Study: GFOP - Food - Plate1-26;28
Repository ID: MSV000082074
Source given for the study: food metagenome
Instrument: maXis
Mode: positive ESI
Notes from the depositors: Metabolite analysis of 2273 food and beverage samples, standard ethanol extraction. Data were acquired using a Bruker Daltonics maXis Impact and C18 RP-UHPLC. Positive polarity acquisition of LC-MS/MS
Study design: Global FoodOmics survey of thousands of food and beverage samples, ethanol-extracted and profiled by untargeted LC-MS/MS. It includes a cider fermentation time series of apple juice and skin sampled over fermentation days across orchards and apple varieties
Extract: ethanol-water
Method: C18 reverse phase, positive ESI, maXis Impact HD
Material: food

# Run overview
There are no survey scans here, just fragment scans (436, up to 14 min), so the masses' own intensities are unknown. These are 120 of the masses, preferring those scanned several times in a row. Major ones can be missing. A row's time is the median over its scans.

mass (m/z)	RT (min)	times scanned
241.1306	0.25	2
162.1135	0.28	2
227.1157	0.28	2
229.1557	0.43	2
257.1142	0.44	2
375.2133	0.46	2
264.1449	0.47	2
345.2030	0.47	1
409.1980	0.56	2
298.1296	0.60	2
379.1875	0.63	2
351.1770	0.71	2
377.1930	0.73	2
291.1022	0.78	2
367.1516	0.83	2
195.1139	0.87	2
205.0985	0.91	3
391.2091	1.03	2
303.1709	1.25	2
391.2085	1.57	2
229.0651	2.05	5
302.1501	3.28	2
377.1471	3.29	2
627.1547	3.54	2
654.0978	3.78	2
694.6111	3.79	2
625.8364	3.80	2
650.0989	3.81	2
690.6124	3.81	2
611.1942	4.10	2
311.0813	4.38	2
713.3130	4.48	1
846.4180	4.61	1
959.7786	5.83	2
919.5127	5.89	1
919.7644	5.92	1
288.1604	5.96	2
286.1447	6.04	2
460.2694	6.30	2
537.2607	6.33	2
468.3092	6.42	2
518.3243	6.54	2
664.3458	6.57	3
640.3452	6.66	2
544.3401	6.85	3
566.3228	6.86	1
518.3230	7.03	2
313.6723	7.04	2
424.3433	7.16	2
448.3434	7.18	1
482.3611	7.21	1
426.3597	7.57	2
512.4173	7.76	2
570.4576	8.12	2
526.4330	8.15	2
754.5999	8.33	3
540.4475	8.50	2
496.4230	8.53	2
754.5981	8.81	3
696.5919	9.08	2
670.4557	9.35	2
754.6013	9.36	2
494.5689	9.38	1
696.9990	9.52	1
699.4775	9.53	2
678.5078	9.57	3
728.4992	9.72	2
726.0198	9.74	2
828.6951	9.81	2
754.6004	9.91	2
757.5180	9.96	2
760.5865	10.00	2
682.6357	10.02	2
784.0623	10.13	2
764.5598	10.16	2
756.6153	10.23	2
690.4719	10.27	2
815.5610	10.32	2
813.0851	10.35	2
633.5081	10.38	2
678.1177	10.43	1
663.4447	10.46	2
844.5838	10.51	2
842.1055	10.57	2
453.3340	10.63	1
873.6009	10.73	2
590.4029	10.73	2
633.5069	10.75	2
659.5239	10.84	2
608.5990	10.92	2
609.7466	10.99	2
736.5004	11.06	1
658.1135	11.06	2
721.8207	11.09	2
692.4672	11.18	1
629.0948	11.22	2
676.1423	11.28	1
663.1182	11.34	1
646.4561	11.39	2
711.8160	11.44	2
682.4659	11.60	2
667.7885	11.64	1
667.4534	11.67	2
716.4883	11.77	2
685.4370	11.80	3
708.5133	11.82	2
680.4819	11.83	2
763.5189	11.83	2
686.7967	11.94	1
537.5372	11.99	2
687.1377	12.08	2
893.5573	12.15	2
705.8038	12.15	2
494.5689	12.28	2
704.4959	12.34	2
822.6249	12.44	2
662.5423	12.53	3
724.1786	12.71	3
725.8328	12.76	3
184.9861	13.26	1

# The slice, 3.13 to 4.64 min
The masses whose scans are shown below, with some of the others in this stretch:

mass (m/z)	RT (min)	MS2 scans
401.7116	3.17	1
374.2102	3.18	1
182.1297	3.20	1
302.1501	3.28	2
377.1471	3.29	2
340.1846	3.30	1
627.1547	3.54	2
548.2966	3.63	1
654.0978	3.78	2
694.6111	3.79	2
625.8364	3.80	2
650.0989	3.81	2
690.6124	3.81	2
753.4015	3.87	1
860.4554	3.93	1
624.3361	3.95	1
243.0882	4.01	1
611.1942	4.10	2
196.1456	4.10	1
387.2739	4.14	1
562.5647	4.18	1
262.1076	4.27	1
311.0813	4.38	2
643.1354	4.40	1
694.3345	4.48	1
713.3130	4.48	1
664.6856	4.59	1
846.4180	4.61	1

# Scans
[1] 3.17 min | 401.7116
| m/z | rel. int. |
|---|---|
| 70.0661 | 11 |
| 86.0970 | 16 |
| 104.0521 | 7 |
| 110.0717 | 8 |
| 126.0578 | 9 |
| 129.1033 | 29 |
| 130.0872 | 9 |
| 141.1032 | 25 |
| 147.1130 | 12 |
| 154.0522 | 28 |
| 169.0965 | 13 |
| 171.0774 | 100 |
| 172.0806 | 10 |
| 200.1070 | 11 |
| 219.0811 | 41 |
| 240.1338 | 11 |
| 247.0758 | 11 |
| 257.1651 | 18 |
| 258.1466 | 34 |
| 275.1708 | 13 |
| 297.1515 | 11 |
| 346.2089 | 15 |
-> Small ions: 147.1130 C6H15N2O2+, 129.1033 C6H13N2O+, 110.0717 C5H8N3+, 86.0970 C5H12N+, 70.0661 C4H8N+. No confident formula. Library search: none.

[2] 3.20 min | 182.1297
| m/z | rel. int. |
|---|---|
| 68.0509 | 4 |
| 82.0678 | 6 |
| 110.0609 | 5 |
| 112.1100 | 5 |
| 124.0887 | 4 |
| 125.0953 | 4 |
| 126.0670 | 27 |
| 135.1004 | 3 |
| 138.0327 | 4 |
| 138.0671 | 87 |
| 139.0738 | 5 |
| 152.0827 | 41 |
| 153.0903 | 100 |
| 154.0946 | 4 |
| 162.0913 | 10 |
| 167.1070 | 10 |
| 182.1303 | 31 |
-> Ion C9H16N3O+, likely [M+H]+ of C9H15N3O; structure open.
Assigned peaks:
  m/z 110.0609 C6H8NO+ (loss of C3H8N2)
  m/z 126.0670 C5H8N3O+ (loss of C4H8)
  m/z 138.0671 C6H8N3O+ (loss of C3H8)
  m/z 152.0827 C7H10N3O+ (loss of C2H6)
  m/z 153.0903 C7H11N3O+•
  m/z 182.1303 C9H16N3O+ (precursor)

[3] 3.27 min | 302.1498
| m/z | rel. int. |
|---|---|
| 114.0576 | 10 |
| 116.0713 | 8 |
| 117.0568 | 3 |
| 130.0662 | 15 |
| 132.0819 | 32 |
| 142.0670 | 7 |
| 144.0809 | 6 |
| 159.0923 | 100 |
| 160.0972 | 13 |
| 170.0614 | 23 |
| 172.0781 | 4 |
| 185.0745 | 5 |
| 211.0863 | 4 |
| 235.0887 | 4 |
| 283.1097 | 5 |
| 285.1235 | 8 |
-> Likely trp-pro, NC(Cc1c[nH]c2ccccc12)C(=O)N1CCCC1C(=O)O or a close isomer (C16H19N3O3, [M+H]+). Class: Carboxylic acids and derivatives.
Assigned peaks:
  m/z 116.0713 C5H10NO2+
  m/z 130.0662 C9H8N+
  m/z 132.0819 C9H10N+
  m/z 142.0670 C10H8N+
  m/z 144.0809 C10H10N+
  m/z 159.0923 C10H11N2+
  m/z 170.0614 C11H8NO+
  m/z 235.0887 C15H11N2O+
  m/z 285.1235 C16H17N2O3+ (loss of NH3)

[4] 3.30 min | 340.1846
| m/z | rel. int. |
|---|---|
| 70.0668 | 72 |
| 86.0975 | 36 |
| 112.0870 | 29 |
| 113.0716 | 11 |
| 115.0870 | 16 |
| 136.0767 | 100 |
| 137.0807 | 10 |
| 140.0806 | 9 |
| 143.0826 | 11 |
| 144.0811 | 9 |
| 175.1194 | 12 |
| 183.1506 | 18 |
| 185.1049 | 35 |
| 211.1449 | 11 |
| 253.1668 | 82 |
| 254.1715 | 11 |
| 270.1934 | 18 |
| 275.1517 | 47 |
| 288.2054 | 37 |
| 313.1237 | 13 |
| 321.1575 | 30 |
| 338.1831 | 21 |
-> Small ions: 144.0811 C10H10N+, 115.0870 C5H11N2O+, 113.0716 C5H9N2O+, 112.0870 C5H10N3+, 86.0975 C5H12N+. No confident formula. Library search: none.

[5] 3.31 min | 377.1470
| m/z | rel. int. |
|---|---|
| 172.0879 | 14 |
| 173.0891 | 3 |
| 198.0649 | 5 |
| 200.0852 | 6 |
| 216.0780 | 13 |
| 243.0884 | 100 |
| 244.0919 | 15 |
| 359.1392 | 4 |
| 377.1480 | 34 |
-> C17H20N4O6, [M+H]+: Riboflavin or an isomer (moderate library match). Cc1cc2nc3c(O)nc(=O)nc-3n(CC(O)C(O)C(O)CO)c2cc1C. (Organoheterocyclic compounds > Pteridines and derivatives).
Assigned peaks:
  m/z 172.0879 C10H10N3+
  m/z 359.1392 C17H19N4O5+ (loss of H2O)
  m/z 377.1480 C17H21N4O6+ (precursor)

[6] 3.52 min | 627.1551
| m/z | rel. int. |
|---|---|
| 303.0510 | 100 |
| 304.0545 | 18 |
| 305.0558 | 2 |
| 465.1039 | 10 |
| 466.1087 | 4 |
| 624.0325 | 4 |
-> Ion formula C27H31O17+; adduct and structure open. Class: Flavonoids.
Assigned peaks:
  m/z 303.0510 C15H11O7+
  m/z 465.1039 C21H21O12+
Possible structures (probability):
  Delphinidin 3,5-diglucoside, OCC1OC(Oc2cc3c(OC4OC(CO)C(O)C(O)C4O)cc(O)cc3[o+]c2-c2cc(O)c(O)c(O)c2)C(O)C(O)C1O as [M]+: 0.18
  q-Gal-glu, O=c1c(OC2OC(CO)C(O)C(O)C2O)c(-c2ccc(O)c(O)c2)oc2cc(OC3OC(CO)C(O)C(O)C3O)cc(O)c12 as [M+H]+: 0.08
  something else: 0.74

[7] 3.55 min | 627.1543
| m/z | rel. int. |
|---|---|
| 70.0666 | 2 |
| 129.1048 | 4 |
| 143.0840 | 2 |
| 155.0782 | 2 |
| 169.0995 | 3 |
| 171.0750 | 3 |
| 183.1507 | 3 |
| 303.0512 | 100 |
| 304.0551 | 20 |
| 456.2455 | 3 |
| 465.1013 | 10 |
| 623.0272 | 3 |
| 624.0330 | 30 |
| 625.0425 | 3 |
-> Ion formula C27H31O17+; adduct and structure open. Class: Flavonoids.
Assigned peaks:
  m/z 303.0512 C15H11O7+
Possible structures (probability):
  Delphinidin 3,5-diglucoside, OCC1OC(Oc2cc3c(OC4OC(CO)C(O)C(O)C4O)cc(O)cc3[o+]c2-c2cc(O)c(O)c(O)c2)C(O)C(O)C1O as [M]+: 0.18
  q-Gal-glu, O=c1c(OC2OC(CO)C(O)C(O)C2O)c(-c2ccc(O)c(O)c2)oc2cc(OC3OC(CO)C(O)C(O)C3O)cc(O)c12 as [M+H]+: 0.08
  something else: 0.74

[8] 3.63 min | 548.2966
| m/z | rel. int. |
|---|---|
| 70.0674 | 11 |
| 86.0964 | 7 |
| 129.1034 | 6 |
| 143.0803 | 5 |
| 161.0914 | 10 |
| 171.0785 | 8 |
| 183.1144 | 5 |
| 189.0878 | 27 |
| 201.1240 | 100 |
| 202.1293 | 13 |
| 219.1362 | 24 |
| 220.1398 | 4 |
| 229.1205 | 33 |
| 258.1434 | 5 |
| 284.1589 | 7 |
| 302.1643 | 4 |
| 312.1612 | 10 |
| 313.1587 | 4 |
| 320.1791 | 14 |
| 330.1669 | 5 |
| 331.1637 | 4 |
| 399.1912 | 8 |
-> Ion C23H42N5O10+, likely [M+H]+ of C23H41N5O10; structure open.
Assigned peaks:
  m/z 86.0964 C5H12N+
  m/z 129.1034 C6H13N2O+
  m/z 171.0785 C7H11N2O3+
  m/z 183.1144 C9H15N2O2+
  m/z 189.0878 C7H13N2O4+
  m/z 201.1240 C9H17N2O3+
  m/z 219.1362 C9H19N2O4+
  m/z 229.1205 C10H17N2O4+
  m/z 258.1434 C6H20N5O6+
  m/z 284.1589 C8H22N5O6+
  m/z 330.1669 C14H24N3O6+

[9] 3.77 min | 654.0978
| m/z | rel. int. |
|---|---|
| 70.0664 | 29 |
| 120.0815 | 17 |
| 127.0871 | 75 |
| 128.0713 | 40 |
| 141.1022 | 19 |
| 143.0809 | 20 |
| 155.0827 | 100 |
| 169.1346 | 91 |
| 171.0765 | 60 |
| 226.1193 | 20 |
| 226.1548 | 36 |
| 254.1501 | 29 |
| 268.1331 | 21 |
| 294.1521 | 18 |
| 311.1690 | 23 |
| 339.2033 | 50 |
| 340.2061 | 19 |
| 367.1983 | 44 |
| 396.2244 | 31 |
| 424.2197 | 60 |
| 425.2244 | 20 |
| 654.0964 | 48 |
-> Small ions: 120.0815 C8H10N+, 70.0664 C4H8N+. No confident formula. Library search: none.

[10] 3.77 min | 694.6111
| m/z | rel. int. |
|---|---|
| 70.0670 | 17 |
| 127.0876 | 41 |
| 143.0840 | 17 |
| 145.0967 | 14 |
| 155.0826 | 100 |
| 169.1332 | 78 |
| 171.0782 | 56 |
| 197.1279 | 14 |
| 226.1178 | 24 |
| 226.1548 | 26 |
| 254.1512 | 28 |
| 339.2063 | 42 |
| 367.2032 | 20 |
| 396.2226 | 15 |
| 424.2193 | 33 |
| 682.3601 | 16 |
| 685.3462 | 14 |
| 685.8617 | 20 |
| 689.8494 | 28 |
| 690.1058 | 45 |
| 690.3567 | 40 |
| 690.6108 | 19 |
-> Small ions: 127.0876 C6H11N2O+. No confident formula. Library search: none.

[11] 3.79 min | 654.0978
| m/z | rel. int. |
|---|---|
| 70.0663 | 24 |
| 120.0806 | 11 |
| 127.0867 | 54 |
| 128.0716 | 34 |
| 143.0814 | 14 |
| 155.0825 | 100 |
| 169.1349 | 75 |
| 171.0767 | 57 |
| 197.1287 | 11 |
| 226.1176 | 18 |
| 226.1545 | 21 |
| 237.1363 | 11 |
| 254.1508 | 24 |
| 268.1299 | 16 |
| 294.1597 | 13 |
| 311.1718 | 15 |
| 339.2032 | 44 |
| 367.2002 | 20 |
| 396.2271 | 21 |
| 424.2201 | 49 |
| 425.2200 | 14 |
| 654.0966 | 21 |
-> Small ions: 169.1349 C9H17N2O+, 128.0716 C6H10NO2+, 70.0663 C4H8N+. No confident formula. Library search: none.

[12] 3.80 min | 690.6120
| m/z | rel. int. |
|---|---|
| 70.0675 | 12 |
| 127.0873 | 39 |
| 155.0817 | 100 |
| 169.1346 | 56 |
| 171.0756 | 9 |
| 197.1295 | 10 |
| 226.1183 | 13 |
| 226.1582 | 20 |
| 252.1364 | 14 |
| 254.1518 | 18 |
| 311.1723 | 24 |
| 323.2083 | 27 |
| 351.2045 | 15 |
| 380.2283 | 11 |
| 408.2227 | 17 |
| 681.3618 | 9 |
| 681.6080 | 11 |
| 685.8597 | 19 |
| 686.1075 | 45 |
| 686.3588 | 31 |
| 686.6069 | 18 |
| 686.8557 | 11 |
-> No confident formula. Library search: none.

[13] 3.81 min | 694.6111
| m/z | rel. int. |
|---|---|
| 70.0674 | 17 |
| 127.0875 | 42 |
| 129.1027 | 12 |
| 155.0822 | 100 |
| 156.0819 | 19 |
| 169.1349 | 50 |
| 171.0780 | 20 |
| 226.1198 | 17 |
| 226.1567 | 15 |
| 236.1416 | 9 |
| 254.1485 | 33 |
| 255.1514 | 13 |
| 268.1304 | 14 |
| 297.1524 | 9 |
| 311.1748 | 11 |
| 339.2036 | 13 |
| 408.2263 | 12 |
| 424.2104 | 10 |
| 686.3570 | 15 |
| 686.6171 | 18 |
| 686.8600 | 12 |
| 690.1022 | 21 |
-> Small ions: 169.1349 C9H17N2O+, 156.0819 C11H10N+. No confident formula. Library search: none.

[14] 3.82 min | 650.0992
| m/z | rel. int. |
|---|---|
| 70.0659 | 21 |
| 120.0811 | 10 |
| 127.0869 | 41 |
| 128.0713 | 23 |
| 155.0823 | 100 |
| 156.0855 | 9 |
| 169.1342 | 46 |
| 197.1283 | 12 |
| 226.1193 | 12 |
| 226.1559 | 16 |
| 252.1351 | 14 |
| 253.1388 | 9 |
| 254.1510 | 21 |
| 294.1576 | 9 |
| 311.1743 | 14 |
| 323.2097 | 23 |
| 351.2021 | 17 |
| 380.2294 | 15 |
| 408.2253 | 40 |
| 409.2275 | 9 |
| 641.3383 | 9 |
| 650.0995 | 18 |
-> Small ions: 120.0811 C8H10N+, 70.0659 C4H8N+. No confident formula. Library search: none.

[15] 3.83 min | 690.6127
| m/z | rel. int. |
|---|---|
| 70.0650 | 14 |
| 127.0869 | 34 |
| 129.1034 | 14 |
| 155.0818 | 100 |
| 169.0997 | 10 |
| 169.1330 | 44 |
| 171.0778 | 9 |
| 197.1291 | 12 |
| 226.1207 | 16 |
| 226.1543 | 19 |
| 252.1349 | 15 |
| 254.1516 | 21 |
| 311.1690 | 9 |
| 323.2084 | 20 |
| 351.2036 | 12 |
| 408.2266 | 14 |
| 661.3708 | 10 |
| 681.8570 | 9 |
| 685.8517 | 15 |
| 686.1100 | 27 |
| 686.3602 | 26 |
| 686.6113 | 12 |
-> Small ions: 129.1034 C6H13N2O+, 70.0650 C4H8N+. No confident formula. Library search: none.

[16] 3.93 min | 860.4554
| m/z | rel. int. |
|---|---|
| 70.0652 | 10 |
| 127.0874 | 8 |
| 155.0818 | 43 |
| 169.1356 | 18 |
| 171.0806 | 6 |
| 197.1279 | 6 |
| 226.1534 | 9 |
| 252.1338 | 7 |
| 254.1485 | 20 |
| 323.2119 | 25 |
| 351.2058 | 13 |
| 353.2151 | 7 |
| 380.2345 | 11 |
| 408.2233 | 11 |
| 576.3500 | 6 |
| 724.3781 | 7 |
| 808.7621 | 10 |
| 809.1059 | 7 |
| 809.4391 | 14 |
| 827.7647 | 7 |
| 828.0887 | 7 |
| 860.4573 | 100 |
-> Small ions: 169.1356 C9H17N2O+, 70.0652 C4H8N+. No confident formula. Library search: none.

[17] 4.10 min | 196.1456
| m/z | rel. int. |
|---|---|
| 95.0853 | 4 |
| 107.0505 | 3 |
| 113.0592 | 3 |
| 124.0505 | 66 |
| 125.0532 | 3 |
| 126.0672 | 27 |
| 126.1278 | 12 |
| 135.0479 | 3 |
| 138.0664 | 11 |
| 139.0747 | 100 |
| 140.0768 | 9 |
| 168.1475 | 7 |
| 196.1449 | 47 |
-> Ion C10H18N3O+, likely [M+H]+ of C10H17N3O; structure open.
Assigned peaks:
  m/z 124.0505 C5H6N3O+ (loss of C5H12)
  m/z 126.0672 C5H8N3O+ (loss of C5H10)
  m/z 126.1278 C8H16N+ (loss of C2H2N2O)
  m/z 138.0664 C6H8N3O+ (loss of C4H10)
  m/z 139.0747 C6H9N3O+•
  m/z 196.1449 C10H18N3O+ (precursor)
Possible structures for C10H17N3O [M+H]+ (probability):
  CCCCCC=C1C(=O)NC(=N)N1C (in silico): 0.15
  4-[[methyl(pentyl)amino]methylidene]-1H-imidazol-5-one, CCCCCN(C)C=C1N=CNC1=O: 0.06
  2-amino-4-methyl-5-(3-methylbutyl)-1H-pyrimidin-6-one, Cc1nc(N)[nH]c(=O)c1CCC(C)C: 0.04
  something else: 0.75

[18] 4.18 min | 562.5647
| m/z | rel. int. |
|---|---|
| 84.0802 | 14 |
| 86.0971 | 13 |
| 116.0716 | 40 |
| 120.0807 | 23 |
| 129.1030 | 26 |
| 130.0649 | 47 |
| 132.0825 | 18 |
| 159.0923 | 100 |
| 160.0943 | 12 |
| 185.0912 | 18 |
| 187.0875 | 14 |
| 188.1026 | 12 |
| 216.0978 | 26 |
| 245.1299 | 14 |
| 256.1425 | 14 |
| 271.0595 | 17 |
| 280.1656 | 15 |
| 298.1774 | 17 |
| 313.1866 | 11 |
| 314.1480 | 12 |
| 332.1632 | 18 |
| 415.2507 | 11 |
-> Small ions: 159.0923 C10H11N2+, 132.0825 C9H10N+, 120.0807 C8H10N+, 116.0716 C5H10NO2+, 86.0971 C5H12N+. No confident formula. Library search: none.

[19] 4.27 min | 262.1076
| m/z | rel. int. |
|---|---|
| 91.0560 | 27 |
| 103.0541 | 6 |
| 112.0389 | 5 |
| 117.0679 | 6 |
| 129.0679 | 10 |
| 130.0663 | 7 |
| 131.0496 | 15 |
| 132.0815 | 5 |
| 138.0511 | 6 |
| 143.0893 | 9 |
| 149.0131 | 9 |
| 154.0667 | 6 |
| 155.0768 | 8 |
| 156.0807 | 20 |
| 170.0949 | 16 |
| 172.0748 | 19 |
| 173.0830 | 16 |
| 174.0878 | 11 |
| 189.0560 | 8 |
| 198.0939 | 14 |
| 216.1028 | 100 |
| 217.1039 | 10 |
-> Ion C14H16NO4+, likely [M+H]+ of C14H15NO4; structure open.
Assigned peaks:
  m/z 103.0541 C8H7+
  m/z 130.0663 C9H8N+
  m/z 131.0496 C9H7O+
  m/z 132.0815 C9H10N+
  m/z 154.0667 C11H8N+
  m/z 156.0807 C11H10N+
  m/z 173.0830 C8H13O4+ (loss of C6H3N)
  m/z 189.0560 C11H9O3+ (loss of C3H7NO)
  m/z 216.1028 C13H14NO2+ (loss of CH2O2)

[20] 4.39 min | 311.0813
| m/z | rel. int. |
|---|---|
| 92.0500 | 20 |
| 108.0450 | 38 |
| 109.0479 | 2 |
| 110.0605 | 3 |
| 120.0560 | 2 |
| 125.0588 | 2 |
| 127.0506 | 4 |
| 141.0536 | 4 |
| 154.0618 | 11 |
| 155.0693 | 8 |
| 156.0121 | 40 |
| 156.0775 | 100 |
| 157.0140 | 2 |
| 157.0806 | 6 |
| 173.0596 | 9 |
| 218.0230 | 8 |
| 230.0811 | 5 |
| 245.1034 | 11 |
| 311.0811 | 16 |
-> [M+H]+ of C12H14N4O4S, probably Sulfadimethoxine, COc1cc(NS(=O)(=O)c2ccc(N)cc2)nc(OC)n1. Class: Benzene and substituted derivatives.
Assigned peaks:
  m/z 92.0500 C6H6N+ (*c1ccc(N)cc1)
  m/z 108.0450 C6H6NO+
  m/z 127.0506 C5H7N2O2+
  m/z 154.0618 C6H8N3O2+ (*Nc1cc(OC)nc(OC)n1)
  m/z 156.0121 C6H6NO2S+ (*S(=O)(=O)c1ccc(N)cc1)
  m/z 156.0775 C6H10N3O2+ (*Nc1cc(OC)nc(OC)n1)
  m/z 218.0230 C6H8N3O4S+ (*S(=O)(=O)Nc1cc(OC)nc(OC)n1)
  m/z 245.1034 C12H13N4O2+ (loss of H2O2S)
  m/z 311.0811 C12H15N4O4S+ (precursor)
Possible structures for C12H14N4O4S [M+H]+ (probability):
  Sulfadimethoxine, COc1cc(NS(=O)(=O)c2ccc(N)cc2)nc(OC)n1: 0.79
  sulphamoprine, COc1cc(OC)nc(NS(=O)(=O)c2ccc(N)cc2)n1: 0.09
  Sulfadoxine, COc1ncnc(NS(=O)(=O)c2ccc(N)cc2)c1OC: 0.05
  something else: 0.07

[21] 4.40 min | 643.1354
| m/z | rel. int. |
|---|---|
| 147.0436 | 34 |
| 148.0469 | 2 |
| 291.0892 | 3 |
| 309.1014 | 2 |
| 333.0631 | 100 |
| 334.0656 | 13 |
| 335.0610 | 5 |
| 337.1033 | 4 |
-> Elutes with scan 20, and the two masses fit one molecule, C12H14N4O4S, as [M+H]+ there and [2M+Na]+ here. The ion is then C24H28N8NaO8S2+.
Assigned peaks:
  m/z 147.0436 C7H5N3O+•

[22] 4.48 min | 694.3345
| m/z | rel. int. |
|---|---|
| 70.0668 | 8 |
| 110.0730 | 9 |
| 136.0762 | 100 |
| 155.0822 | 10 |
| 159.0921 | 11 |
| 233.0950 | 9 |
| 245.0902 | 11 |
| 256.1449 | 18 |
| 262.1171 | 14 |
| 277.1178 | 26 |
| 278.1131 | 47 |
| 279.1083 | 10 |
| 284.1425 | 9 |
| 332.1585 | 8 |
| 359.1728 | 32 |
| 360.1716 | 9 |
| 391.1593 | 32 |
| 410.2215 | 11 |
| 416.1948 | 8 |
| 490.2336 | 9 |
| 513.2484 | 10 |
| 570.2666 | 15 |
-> Small ions: 159.0921 C10H11N2+. No confident formula. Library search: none.

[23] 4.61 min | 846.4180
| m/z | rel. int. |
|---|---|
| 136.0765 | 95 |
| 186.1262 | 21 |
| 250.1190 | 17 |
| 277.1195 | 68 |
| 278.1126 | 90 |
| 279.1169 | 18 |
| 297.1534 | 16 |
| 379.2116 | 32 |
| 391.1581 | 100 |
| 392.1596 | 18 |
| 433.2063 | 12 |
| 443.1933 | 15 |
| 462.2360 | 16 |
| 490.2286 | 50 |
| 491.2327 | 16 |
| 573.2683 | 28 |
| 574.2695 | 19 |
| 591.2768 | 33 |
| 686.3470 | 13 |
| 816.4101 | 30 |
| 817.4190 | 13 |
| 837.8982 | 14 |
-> Neutral losses: CH2O to 816.4101. No confident formula. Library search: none.

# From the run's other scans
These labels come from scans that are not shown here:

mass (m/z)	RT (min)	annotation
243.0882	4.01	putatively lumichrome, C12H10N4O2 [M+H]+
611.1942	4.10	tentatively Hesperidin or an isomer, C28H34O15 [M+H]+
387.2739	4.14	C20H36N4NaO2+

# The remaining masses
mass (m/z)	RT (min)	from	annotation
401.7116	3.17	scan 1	unassigned
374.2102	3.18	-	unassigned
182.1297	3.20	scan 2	probably C9H15N3O [M+H]+
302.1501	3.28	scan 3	likely trp-pro or an isomer, C16H19N3O3 [M+H]+
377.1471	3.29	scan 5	tentatively Riboflavin or an isomer, C17H20N4O6 [M+H]+
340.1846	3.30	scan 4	unassigned
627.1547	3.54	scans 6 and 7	C27H31O17+
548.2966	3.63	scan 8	probably C23H41N5O10 [M+H]+
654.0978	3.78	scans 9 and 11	unassigned
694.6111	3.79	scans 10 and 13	unassigned
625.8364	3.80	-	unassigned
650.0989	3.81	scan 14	unassigned
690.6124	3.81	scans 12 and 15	unassigned
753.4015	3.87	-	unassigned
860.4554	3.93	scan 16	unassigned
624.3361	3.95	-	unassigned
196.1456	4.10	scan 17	probably C10H17N3O [M+H]+
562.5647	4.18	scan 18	unassigned
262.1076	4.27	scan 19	probably C14H15NO4 [M+H]+
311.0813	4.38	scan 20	likely Sulfadimethoxine, C12H14N4O4S [M+H]+, often an added standard
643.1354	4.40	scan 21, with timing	probably [2M+Na]+ of the molecule that gives 311.0813 (likely Sulfadimethoxine), often an added standard
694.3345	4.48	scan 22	unassigned
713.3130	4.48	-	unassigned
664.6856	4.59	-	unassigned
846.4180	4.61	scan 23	unassigned

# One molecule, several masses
- At 4.38 min, 2 masses probably come from one molecule, likely Sulfadimethoxine (C12H14N4O4S), often an added standard: 311.0813 [M+H]+ and 643.1354 [2M+Na]+.